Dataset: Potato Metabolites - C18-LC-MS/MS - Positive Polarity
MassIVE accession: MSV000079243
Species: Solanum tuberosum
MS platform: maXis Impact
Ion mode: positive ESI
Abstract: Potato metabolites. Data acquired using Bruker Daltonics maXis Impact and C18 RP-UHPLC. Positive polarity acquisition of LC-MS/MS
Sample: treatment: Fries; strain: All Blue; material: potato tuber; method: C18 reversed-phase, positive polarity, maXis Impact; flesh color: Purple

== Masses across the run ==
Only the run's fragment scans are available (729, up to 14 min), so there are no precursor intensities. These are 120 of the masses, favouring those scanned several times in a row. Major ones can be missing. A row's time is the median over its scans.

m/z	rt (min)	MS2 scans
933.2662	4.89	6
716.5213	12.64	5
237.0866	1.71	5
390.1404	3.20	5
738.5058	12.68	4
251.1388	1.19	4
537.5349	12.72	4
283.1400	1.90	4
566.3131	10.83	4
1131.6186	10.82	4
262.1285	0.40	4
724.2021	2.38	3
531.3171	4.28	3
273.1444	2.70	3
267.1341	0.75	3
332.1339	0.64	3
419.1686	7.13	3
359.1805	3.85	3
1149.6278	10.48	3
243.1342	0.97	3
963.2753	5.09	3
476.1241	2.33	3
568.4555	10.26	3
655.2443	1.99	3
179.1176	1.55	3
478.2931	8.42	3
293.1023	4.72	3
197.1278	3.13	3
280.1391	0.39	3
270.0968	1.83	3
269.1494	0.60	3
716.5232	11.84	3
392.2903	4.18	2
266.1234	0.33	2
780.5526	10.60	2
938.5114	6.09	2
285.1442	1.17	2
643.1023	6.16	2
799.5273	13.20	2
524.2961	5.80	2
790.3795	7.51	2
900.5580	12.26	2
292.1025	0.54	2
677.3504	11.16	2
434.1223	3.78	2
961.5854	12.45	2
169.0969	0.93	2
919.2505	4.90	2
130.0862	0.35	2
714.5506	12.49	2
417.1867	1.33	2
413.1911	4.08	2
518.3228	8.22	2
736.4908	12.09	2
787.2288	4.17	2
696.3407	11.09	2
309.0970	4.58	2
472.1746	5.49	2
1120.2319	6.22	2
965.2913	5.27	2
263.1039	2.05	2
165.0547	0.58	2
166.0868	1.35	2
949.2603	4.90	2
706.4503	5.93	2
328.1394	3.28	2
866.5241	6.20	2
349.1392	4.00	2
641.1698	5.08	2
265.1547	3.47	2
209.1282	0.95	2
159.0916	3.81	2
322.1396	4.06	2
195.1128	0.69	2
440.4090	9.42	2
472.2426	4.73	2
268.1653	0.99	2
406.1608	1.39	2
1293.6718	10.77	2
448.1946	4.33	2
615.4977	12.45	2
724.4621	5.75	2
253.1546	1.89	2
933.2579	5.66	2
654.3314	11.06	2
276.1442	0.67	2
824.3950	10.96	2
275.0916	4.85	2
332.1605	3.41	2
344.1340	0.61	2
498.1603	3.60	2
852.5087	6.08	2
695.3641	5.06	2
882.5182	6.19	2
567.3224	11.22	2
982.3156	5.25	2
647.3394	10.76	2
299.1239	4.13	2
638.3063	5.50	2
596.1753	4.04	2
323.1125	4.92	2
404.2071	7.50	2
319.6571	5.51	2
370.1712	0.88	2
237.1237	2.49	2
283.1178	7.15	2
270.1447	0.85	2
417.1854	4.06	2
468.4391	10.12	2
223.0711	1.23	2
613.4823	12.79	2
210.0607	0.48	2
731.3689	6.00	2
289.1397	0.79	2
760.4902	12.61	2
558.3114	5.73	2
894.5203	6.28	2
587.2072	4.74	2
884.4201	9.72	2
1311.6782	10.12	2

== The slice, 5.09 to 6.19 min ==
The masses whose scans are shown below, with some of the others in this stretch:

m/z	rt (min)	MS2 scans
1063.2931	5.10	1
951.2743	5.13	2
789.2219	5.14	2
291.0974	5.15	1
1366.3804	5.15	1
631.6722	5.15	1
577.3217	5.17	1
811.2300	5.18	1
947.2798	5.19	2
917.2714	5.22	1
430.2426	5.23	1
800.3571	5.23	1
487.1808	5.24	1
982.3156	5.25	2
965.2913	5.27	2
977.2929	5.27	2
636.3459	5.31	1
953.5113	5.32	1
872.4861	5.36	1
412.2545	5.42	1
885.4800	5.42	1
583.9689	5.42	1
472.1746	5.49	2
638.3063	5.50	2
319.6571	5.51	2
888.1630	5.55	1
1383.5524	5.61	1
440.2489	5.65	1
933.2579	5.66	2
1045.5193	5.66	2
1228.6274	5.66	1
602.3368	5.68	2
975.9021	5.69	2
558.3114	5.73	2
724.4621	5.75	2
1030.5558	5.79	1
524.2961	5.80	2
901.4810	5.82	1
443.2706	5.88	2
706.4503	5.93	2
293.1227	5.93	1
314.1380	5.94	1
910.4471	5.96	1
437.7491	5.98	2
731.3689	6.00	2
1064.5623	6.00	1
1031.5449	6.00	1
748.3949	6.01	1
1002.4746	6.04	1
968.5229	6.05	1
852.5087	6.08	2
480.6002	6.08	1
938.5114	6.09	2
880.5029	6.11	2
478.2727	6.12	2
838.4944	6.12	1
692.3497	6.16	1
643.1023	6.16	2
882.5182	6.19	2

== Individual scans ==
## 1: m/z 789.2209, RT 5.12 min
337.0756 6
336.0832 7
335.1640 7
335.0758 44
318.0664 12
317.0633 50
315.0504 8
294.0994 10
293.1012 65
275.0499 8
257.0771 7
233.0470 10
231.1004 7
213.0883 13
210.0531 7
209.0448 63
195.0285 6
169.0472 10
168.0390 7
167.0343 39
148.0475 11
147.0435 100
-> Likely formula C37H40O19 ([M+H]+, ion C37H41O19+). Confidence 0.97. Likely class: Flavonoids.
Peaks:
- 147.0435: C9H7O2+
- 167.0343: C8H7O4+
- 195.0285: C9H7O5+
- 209.0448: C10H9O5+
- 231.1004: C14H15O3+
- 293.1012: C15H17O6+
- 315.0504: C16H11O7+
- 317.0633: C16H13O7+
- 335.0758: C16H15O8+
- 335.1640: C22H23O3+
- 337.0756: C12H17O11+

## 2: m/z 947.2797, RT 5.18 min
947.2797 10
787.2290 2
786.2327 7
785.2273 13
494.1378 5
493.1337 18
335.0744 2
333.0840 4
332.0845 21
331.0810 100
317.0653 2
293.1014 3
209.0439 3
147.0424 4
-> The ion is C44H51O23+. Confidence 0.99. Likely class: Flavonoids.
Peaks:
- 331.0810: C17H15O7+
- 493.1337: C23H25O12+
- 785.2273: C38H41O18+
- 947.2797: C44H51O23+ precursor

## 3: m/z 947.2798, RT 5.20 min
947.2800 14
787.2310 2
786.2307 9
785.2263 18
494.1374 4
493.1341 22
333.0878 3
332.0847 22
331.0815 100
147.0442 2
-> The ion is C44H51O23+. Confidence 0.99. Likely class: Flavonoids.
Peaks:
- 331.0815: C17H15O7+
- 493.1341: C23H25O12+
- 785.2263: C38H41O18+
- 947.2800: C44H51O23+ precursor

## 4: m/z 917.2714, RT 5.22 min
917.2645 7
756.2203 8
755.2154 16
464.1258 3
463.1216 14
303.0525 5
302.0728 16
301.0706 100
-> [M]+ of C43H49O22; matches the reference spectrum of COc1cc(-c2[o+]c3cccc(OC4OC(CO)C(O)C(O)C4O)c3cc2OC2OC(COC3OC(C)C(OC(=O)C=Cc4ccc(O)cc4)C(O)C3O)C(O)C(O)C2O)cc(O)c1O. Regioisomers cannot be ruled out by MS2.
Peaks:
- 301.0706: C16H13O6+
- 463.1216: C22H23O11+
- 755.2154: C37H39O17+
- 917.2645: C43H49O22+ precursor

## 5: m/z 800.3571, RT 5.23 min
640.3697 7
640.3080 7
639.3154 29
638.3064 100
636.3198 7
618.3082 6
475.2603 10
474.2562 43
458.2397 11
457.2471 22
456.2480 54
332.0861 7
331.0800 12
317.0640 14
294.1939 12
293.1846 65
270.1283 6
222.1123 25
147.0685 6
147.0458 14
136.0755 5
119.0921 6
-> Ion formula probably C40H54N3O14+. Confidence 0.59.
Peaks:
- 136.0755: C8H10NO+
- 222.1123: C12H16NO3+
- 293.1846: C16H25N2O3+
- 317.0640: C16H13O7+
- 331.0800: C17H15O7+
- 332.0861: C15H14N3O6+
- 456.2480: C25H34N3O5+
- 457.2471: C29H33N2O3+
- 638.3064: C34H44N3O9+

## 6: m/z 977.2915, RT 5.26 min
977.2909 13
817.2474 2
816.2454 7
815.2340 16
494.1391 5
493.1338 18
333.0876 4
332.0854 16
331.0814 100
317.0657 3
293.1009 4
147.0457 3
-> Tentatively COc1cc(C=CC(=O)OC2C(C)OC(OCC3OC(Oc4cc5c(OC6OC(CO)C(O)C(O)C6O)cc(O)cc5[o+]c4-c4cc(OC)c(O)c(OC)c4)C(O)C(O)C3O)C(O)C2O)ccc1O or a related isomer (C45H53O24, [M]+). Confidence 0.52. Likely class: Flavonoids.
Peaks:
- 293.1009: C15H17O6+
- 331.0814: C17H15O7+
- 493.1338: C23H25O12+
- 815.2340: C39H43O19+
- 977.2909: C45H53O24+ precursor

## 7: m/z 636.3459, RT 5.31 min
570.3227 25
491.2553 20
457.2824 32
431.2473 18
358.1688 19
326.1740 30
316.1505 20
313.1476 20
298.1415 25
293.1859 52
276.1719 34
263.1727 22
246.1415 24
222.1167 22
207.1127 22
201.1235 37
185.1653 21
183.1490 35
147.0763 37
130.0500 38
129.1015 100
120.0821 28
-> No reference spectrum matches. No confident formula. Small ions: 130.0500 C5H8NO3+.

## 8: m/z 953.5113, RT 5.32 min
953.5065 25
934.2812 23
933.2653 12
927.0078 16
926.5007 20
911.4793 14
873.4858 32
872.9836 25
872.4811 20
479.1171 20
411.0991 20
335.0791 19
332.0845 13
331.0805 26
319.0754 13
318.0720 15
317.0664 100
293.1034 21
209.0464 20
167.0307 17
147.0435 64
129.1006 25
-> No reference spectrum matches. No confident formula. Losses from the precursor: HCN to 926.5007.

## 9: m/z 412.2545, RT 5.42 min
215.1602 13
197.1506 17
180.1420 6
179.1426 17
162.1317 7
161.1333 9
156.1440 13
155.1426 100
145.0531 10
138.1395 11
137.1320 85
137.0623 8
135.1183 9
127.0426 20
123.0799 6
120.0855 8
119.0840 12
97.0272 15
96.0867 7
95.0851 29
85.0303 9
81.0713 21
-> Likely formula C18H34O9 ([M+NH4]+, ion C18H38NO9+). Confidence 0.91.
Peaks:
- 95.0851: C7H11+
- 97.0272: C5H5O2+
- 123.0799: C8H11O+
- 137.1320: C10H17+
- 155.1426: C10H19O+
- 161.1333: C12H17+
- 179.1426: C12H19O+
Chance of each structure for C18H34O9 [M+NH4]+:
- CC(CCCCCCCC(O)CC(=O)O)OC1OC(CO)C(O)C(O)C1O (in silico), p=0.13
- CC(O)CCCCCCCC(CC(=O)O)OC1OC(CO)C(O)C(O)C1O (in silico), p=0.05
- something else, p=0.82

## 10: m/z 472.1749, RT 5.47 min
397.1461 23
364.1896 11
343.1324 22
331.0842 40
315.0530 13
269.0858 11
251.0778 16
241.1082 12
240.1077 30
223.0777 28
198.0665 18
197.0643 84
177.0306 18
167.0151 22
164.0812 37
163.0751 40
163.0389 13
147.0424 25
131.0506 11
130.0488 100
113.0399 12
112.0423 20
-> Likely formula C20H29N3O8S ([M+H]+, ion C20H30N3O8S+). Confidence 0.93. Likely class: Carboxylic acids and derivatives.
Peaks:
- 130.0488: C5H8NO3+
- 147.0424: C7H5N3O+•
- 163.0389: C9H7O3+
- 163.0751: C10H11O2+
- 164.0812: C8H10N3O+
- 167.0151: C8H7O2S+
- 177.0306: C8H5N2O3+
- 223.0777: C12H15O2S+
- 240.1077: C8H18NO7+
- 315.0530: C13H15O7S+
- 331.0842: C14H19O7S+
- 343.1324: C15H23N2O5S+
- 397.1461: C17H23N3O8+•
Chance of each structure for C20H29N3O8S [M+H]+:
- CC(C)(C)c1cc(O)c(SCC(NC(=O)CCC(N)C(=O)O)C(=O)NCC(=O)O)cc1O, p=0.11
- something else, p=0.89

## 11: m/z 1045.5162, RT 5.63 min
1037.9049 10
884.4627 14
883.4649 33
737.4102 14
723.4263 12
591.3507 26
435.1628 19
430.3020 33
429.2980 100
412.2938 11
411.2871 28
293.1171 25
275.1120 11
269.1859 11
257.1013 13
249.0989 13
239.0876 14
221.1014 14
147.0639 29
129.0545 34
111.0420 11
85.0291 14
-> The ion is C51H81O22+. Confidence 0.99. Likely class: Steroids and steroid derivatives.
Peaks:
- 85.0291: C4H5O2+
- 129.0545: C6H9O3+
- 147.0639: C6H11O4+
- 221.1014: C9H17O6+
- 257.1013: C12H17O6+
- 275.1120: C12H19O7+
- 293.1171: C19H17O3+
- 411.2871: C27H39O3+
- 412.2938: C27H40O3+•
- 429.2980: C27H41O4+
- 435.1628: C22H27O9+
- 591.3507: C33H51O9+
- 723.4263: C39H63O12+
- 883.4649: C45H71O17+
- 884.4627: C41H72O20+•

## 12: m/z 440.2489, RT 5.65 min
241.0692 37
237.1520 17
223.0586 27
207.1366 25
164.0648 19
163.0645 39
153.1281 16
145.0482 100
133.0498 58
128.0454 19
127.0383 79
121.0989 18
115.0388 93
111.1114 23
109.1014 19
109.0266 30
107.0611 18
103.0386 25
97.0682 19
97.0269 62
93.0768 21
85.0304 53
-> Tentatively 1-Octen-3-yl primeveroside, C=CC(CCCCC)OC1OC(COC2OCC(O)C(O)C2O)C(O)C(O)C1O or a related isomer (C19H34O10, [M+NH4]+). Confidence 0.65. Likely class: Fatty Acyls.
Peaks:
- 103.0386: C4H7O3+
- 109.1014: C8H13+
- 115.0388: C5H7O3+
- 127.0383: C6H7O3+
- 133.0498: C5H9O4+
- 145.0482: C6H9O4+
- 153.1281: C10H17O+
- 207.1366: C13H19O2+
- 223.0586: C11H11O5+
- 237.1520: C17H19N+•
- 241.0692: C11H13O6+
Chance of each structure for C19H34O10 [M+NH4]+:
- 1-Octen-3-yl primeveroside, C=CC(CCCCC)OC1OC(COC2OCC(O)C(O)C2O)C(O)C(O)C1O, p=0.15
- something else, p=0.85

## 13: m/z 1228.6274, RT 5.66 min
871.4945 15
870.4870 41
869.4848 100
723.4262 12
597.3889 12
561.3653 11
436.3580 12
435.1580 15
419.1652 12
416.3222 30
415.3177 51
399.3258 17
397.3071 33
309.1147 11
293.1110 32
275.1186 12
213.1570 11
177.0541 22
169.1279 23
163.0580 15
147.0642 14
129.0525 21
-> Ion formula probably C57H98NO27+. Confidence 0.81.
Peaks:
- 147.0642: C6H11O4+
- 177.0541: C10H9O3+
- 309.1147: C22H15NO+•
- 397.3071: C27H41O2+
- 399.3258: C27H43O2+
- 415.3177: C27H43O3+
- 419.1652: C29H23O3+
- 435.1580: C29H23O4+
- 436.3580: C30H46NO+
- 723.4262: C39H63O12+
- 869.4848: C45H73O16+
- 871.4945: C41H75O19+

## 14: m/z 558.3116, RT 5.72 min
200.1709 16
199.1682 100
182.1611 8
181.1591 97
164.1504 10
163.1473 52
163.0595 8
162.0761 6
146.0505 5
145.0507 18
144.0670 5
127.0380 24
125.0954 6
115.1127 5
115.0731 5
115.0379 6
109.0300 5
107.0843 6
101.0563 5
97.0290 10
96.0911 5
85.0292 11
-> Likely formula C24H44O13 ([M+NH4]+, ion C24H48NO13+). Confidence 0.95.
Peaks:
- 85.0292: C4H5O2+
- 97.0290: C5H5O2+
- 107.0843: C8H11+
- 115.0379: C5H7O3+
- 115.1127: C7H15O+
- 125.0954: C8H13O+
- 127.0380: C6H7O3+
- 162.0761: C6H12NO4+
- 163.0595: C6H11O5+
- 163.1473: C12H19+
- 181.1591: C12H21O+
- 199.1682: C12H23O2+

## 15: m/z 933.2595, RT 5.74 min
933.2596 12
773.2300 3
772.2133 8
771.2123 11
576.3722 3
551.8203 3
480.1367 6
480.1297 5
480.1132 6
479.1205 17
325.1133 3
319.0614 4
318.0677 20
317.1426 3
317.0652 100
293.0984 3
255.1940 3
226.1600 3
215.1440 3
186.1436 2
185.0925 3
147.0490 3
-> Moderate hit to Petunidin-3-coumaroyl rutinoside-5-glucoside, COc1cc(-c2[o+]c3cc(O)cc(OC4OC(CO)C(O)C(O)C4O)c3cc2OC2OC(COC3OC(C)C(OC(=O)C=Cc4ccc(O)cc4)C(O)C3O)C(O)C(O)C2O)cc(O)c1O; C43H49O23 as [M]+. The formula is firmer than the structure. Compound class: Flavonoids.
Peaks:
- 317.0652: C16H13O7+
- 771.2123: C37H39O18+
- 933.2596: C43H49O23+ precursor

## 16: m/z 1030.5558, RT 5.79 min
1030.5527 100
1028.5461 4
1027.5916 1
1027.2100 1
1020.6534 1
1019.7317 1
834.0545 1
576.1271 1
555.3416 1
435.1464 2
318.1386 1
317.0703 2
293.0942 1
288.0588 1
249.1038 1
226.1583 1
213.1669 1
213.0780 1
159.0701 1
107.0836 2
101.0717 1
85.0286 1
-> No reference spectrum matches. No confident formula. Small ions: 101.0717 C4H9N2O+, 85.0286 C4H5O2+.

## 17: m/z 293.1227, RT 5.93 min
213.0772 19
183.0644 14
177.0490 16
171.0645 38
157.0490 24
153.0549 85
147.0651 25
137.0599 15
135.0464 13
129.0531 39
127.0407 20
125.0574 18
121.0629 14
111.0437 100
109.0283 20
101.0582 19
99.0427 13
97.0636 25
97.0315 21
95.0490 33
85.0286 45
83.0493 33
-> The ion is C12H21O8+. Confidence 1.00.
Peaks:
- 83.0493: C5H7O+
- 85.0286: C4H5O2+
- 95.0490: C6H7O+
- 97.0636: C6H9O+
- 99.0427: C5H7O2+
- 109.0283: C6H5O2+
- 111.0437: C6H7O2+
- 137.0599: C8H9O2+
- 147.0651: C6H11O4+
- 153.0549: C8H9O3+
- 157.0490: C7H9O4+
- 171.0645: C8H11O4+
- 183.0644: C9H11O4+

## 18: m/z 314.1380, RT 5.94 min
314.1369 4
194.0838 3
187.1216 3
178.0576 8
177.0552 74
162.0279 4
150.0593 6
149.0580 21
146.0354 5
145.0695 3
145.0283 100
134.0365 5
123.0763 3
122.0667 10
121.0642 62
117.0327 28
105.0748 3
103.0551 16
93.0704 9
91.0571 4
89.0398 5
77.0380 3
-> [M+H]+ of feruloyltyramine (C18H19NO4); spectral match. c1cc(CCN=C(O)C=Cc2ccc(O)c(OC)c2)ccc1O. Compound class: Benzenoids / Phenols.
Peaks:
- 93.0704: C7H9+
- 103.0551: C8H7+
- 117.0327: C8H5O+
- 121.0642: C8H9O+ (piece *CCc1ccc(O)cc1)
- 145.0283: C9H5O2+
- 177.0552: C10H9O3+
- 314.1369: C18H20NO4+ precursor

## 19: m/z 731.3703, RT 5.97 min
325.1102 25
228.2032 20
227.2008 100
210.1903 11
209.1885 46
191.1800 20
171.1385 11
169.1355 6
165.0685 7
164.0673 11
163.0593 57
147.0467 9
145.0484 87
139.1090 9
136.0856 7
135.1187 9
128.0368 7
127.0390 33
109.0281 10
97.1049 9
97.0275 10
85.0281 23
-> Likely formula C32H58O18 ([M+H]+, ion C32H59O18+). Confidence 0.96.
Peaks:
- 85.0281: C4H5O2+
- 97.0275: C5H5O2+
- 109.0281: C6H5O2+
- 127.0390: C6H7O3+
- 145.0484: C6H9O4+
- 163.0593: C6H11O5+
- 165.0685: C13H9+
- 171.1385: C10H19O2+
- 191.1800: C14H23+
- 209.1885: C14H25O+
- 227.2008: C14H27O2+
- 325.1102: C12H21O10+

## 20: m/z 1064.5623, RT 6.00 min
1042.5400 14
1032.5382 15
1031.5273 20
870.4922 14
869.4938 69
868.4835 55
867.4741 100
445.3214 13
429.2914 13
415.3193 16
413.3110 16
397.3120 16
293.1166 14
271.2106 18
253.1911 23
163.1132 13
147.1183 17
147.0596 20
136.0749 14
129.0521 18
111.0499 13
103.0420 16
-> The ion is C51H86NO22+. Confidence 0.93. Likely class: Steroids and steroid derivatives.
Peaks:
- 293.1166: C19H17O3+
- 397.3120: C27H41O2+
- 415.3193: C27H43O3+
- 445.3214: C27H43NO4+•
- 1031.5273: C50H81NO21+•
- 1032.5382: C50H82NO21+ (CH4O lost)

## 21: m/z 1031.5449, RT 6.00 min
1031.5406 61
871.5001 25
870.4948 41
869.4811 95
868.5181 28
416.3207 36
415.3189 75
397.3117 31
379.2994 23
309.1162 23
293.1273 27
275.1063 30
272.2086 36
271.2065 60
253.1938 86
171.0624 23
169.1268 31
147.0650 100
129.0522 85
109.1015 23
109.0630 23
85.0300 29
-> The ion is C51H83O21+. Confidence 1.00. Likely class: Steroids and steroid derivatives.
Peaks:
- 109.1015: C8H13+
- 147.0650: C6H11O4+
- 253.1938: C19H25+
- 271.2065: C19H27O+
- 275.1063: C19H15O2+
- 309.1162: C12H21O9+
- 379.2994: C27H39O+
- 397.3117: C27H41O2+
- 415.3189: C27H43O3+
- 870.4948: C45H74O16+•
- 871.5001: C45H75O16+
- 1031.5406: C51H83O21+ precursor

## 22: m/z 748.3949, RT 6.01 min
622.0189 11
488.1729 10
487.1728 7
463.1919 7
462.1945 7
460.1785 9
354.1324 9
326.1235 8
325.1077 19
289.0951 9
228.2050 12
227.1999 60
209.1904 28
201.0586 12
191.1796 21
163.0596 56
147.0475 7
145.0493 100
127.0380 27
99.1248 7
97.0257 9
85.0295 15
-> Appears at about the same time as scan 19, and the two masses fit one molecule, C32H58O18, as [M+H]+ there and [M+NH4]+ here. The ion is then C32H62NO18+.
Peaks:
- 85.0295: C4H5O2+
- 127.0380: C6H7O3+
- 145.0493: C6H9O4+
- 163.0596: C6H11O5+
- 191.1796: C14H23+
- 209.1904: C14H25O+
- 227.1999: C14H27O2+
- 325.1077: C19H17O5+
- 326.1235: C15H20NO7+
- 354.1324: C20H20NO5+

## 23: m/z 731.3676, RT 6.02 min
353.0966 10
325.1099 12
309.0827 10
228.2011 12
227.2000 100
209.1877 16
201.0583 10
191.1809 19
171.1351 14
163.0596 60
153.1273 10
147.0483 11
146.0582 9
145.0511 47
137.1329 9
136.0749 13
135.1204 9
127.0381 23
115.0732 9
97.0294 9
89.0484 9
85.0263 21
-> The ion is C32H59O18+. This ion alone may not settle the call. Confidence 0.95.
Peaks:
- 97.0294: C5H5O2+
- 127.0381: C6H7O3+
- 137.1329: C10H17+
- 153.1273: C10H17O+
- 163.0596: C6H11O5+
- 227.2000: C14H27O2+
- 309.0827: C11H17O10+

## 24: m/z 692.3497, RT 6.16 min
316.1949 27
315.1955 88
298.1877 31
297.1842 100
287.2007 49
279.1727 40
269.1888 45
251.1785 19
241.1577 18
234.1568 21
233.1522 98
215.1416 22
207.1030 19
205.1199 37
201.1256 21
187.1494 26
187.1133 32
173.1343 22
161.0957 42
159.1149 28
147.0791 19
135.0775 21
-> Likely formula C32H50O15 ([M+NH4]+, ion C32H54NO15+). Confidence 0.97. Likely class: Prenol lipids.
Peaks:
- 147.0791: C10H11O+
- 161.0957: C11H13O+
- 201.1256: C14H17O+
- 207.1030: C15H13N+•
- 215.1416: C15H19O+
- 233.1522: C15H21O2+
- 241.1577: C17H21O+
- 251.1785: C19H23+
- 269.1888: C19H25O+
- 279.1727: C20H23O+
- 287.2007: C19H27O2+
- 297.1842: C20H25O2+
- 315.1955: C20H27O3+

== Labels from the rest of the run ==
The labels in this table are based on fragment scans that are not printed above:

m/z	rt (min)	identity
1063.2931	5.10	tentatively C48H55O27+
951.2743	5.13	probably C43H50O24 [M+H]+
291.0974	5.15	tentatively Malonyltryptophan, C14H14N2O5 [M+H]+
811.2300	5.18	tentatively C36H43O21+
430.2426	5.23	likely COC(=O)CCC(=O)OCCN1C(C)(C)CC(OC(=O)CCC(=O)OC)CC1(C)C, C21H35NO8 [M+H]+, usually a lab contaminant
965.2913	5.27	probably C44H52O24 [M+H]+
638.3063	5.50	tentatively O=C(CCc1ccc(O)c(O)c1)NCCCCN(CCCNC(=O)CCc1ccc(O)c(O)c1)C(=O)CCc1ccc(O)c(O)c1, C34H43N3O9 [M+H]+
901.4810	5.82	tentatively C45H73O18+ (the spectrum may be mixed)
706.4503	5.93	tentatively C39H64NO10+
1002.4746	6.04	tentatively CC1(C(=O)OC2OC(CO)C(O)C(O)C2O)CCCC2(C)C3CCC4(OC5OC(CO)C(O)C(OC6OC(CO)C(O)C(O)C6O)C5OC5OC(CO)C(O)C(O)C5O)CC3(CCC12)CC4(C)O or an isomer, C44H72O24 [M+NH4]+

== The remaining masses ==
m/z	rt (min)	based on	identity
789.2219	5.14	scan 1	probably C37H40O19 [M+H]+
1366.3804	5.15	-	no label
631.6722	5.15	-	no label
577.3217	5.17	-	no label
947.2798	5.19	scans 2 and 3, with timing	probably [M+H-H2O]+ of the molecule that gives 965.2913 (C44H52O24)
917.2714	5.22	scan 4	putatively COc1cc(-c2[o+]c3cccc(OC4OC(CO)C(O)C(O)C4O)c3cc2OC2OC(COC3OC(C)C(OC(=O)C=Cc4ccc(O)cc4)C(O)C3O)C(O)C(O)C2O)cc(O)c1O or an isomer, C43H49O22 [M]+
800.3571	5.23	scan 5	tentatively C40H54N3O14+
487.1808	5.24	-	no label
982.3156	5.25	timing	probably [M+NH4]+ of the molecule that gives 965.2913 (C44H52O24)
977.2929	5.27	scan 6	tentatively COc1cc(C=CC(=O)OC2C(C)OC(OCC3OC(Oc4cc5c(OC6OC(CO)C(O)C(O)C6O)cc(O)cc5[o+]c4-c4cc(OC)c(O)c(OC)c4)C(O)C(O)C3O)C(O)C2O)ccc1O or an isomer, C45H53O24 [M]+
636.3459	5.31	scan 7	no label
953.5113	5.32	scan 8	no label
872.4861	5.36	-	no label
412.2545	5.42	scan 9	probably C18H34O9 [M+NH4]+
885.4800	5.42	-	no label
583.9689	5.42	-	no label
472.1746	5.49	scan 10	probably C20H29N3O8S [M+H]+
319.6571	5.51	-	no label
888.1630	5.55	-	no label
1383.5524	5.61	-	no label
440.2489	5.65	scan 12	tentatively 1-Octen-3-yl primeveroside or an isomer, C19H34O10 [M+NH4]+
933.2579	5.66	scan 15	tentatively Petunidin-3-coumaroyl rutinoside-5-glucoside or an isomer, C43H49O23 [M]+
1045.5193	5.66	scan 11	C51H81O22+
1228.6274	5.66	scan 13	tentatively C57H98NO27+
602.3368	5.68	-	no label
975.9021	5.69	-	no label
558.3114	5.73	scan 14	probably C24H44O13 [M+NH4]+
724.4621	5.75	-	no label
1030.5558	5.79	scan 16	no label
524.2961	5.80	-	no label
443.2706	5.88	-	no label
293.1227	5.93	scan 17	C12H21O8+
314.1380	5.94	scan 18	putatively feruloyltyramine, C18H19NO4 [M+H]+
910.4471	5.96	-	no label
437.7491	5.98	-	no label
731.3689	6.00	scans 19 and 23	probably C32H58O18 [M+H]+
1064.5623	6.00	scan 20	C51H86NO22+
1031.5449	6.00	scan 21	C51H83O21+
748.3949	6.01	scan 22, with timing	probably [M+NH4]+ of the molecule that gives 731.3689 (C32H58O18)
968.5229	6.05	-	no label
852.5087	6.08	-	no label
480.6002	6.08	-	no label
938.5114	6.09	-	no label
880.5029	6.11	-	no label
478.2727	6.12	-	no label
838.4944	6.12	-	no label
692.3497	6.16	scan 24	probably C32H50O15 [M+NH4]+
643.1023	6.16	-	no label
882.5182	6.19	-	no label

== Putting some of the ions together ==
- At 5.27 min, 3 masses probably come from one molecule, C44H52O24: 965.2913 [M+H]+, 982.3156 [M+NH4]+ and 947.2798 [M+H-H2O]+.
- At 6.00 min, 2 masses probably come from one molecule, C32H58O18: 731.3689 [M+H]+ and 748.3949 [M+NH4]+.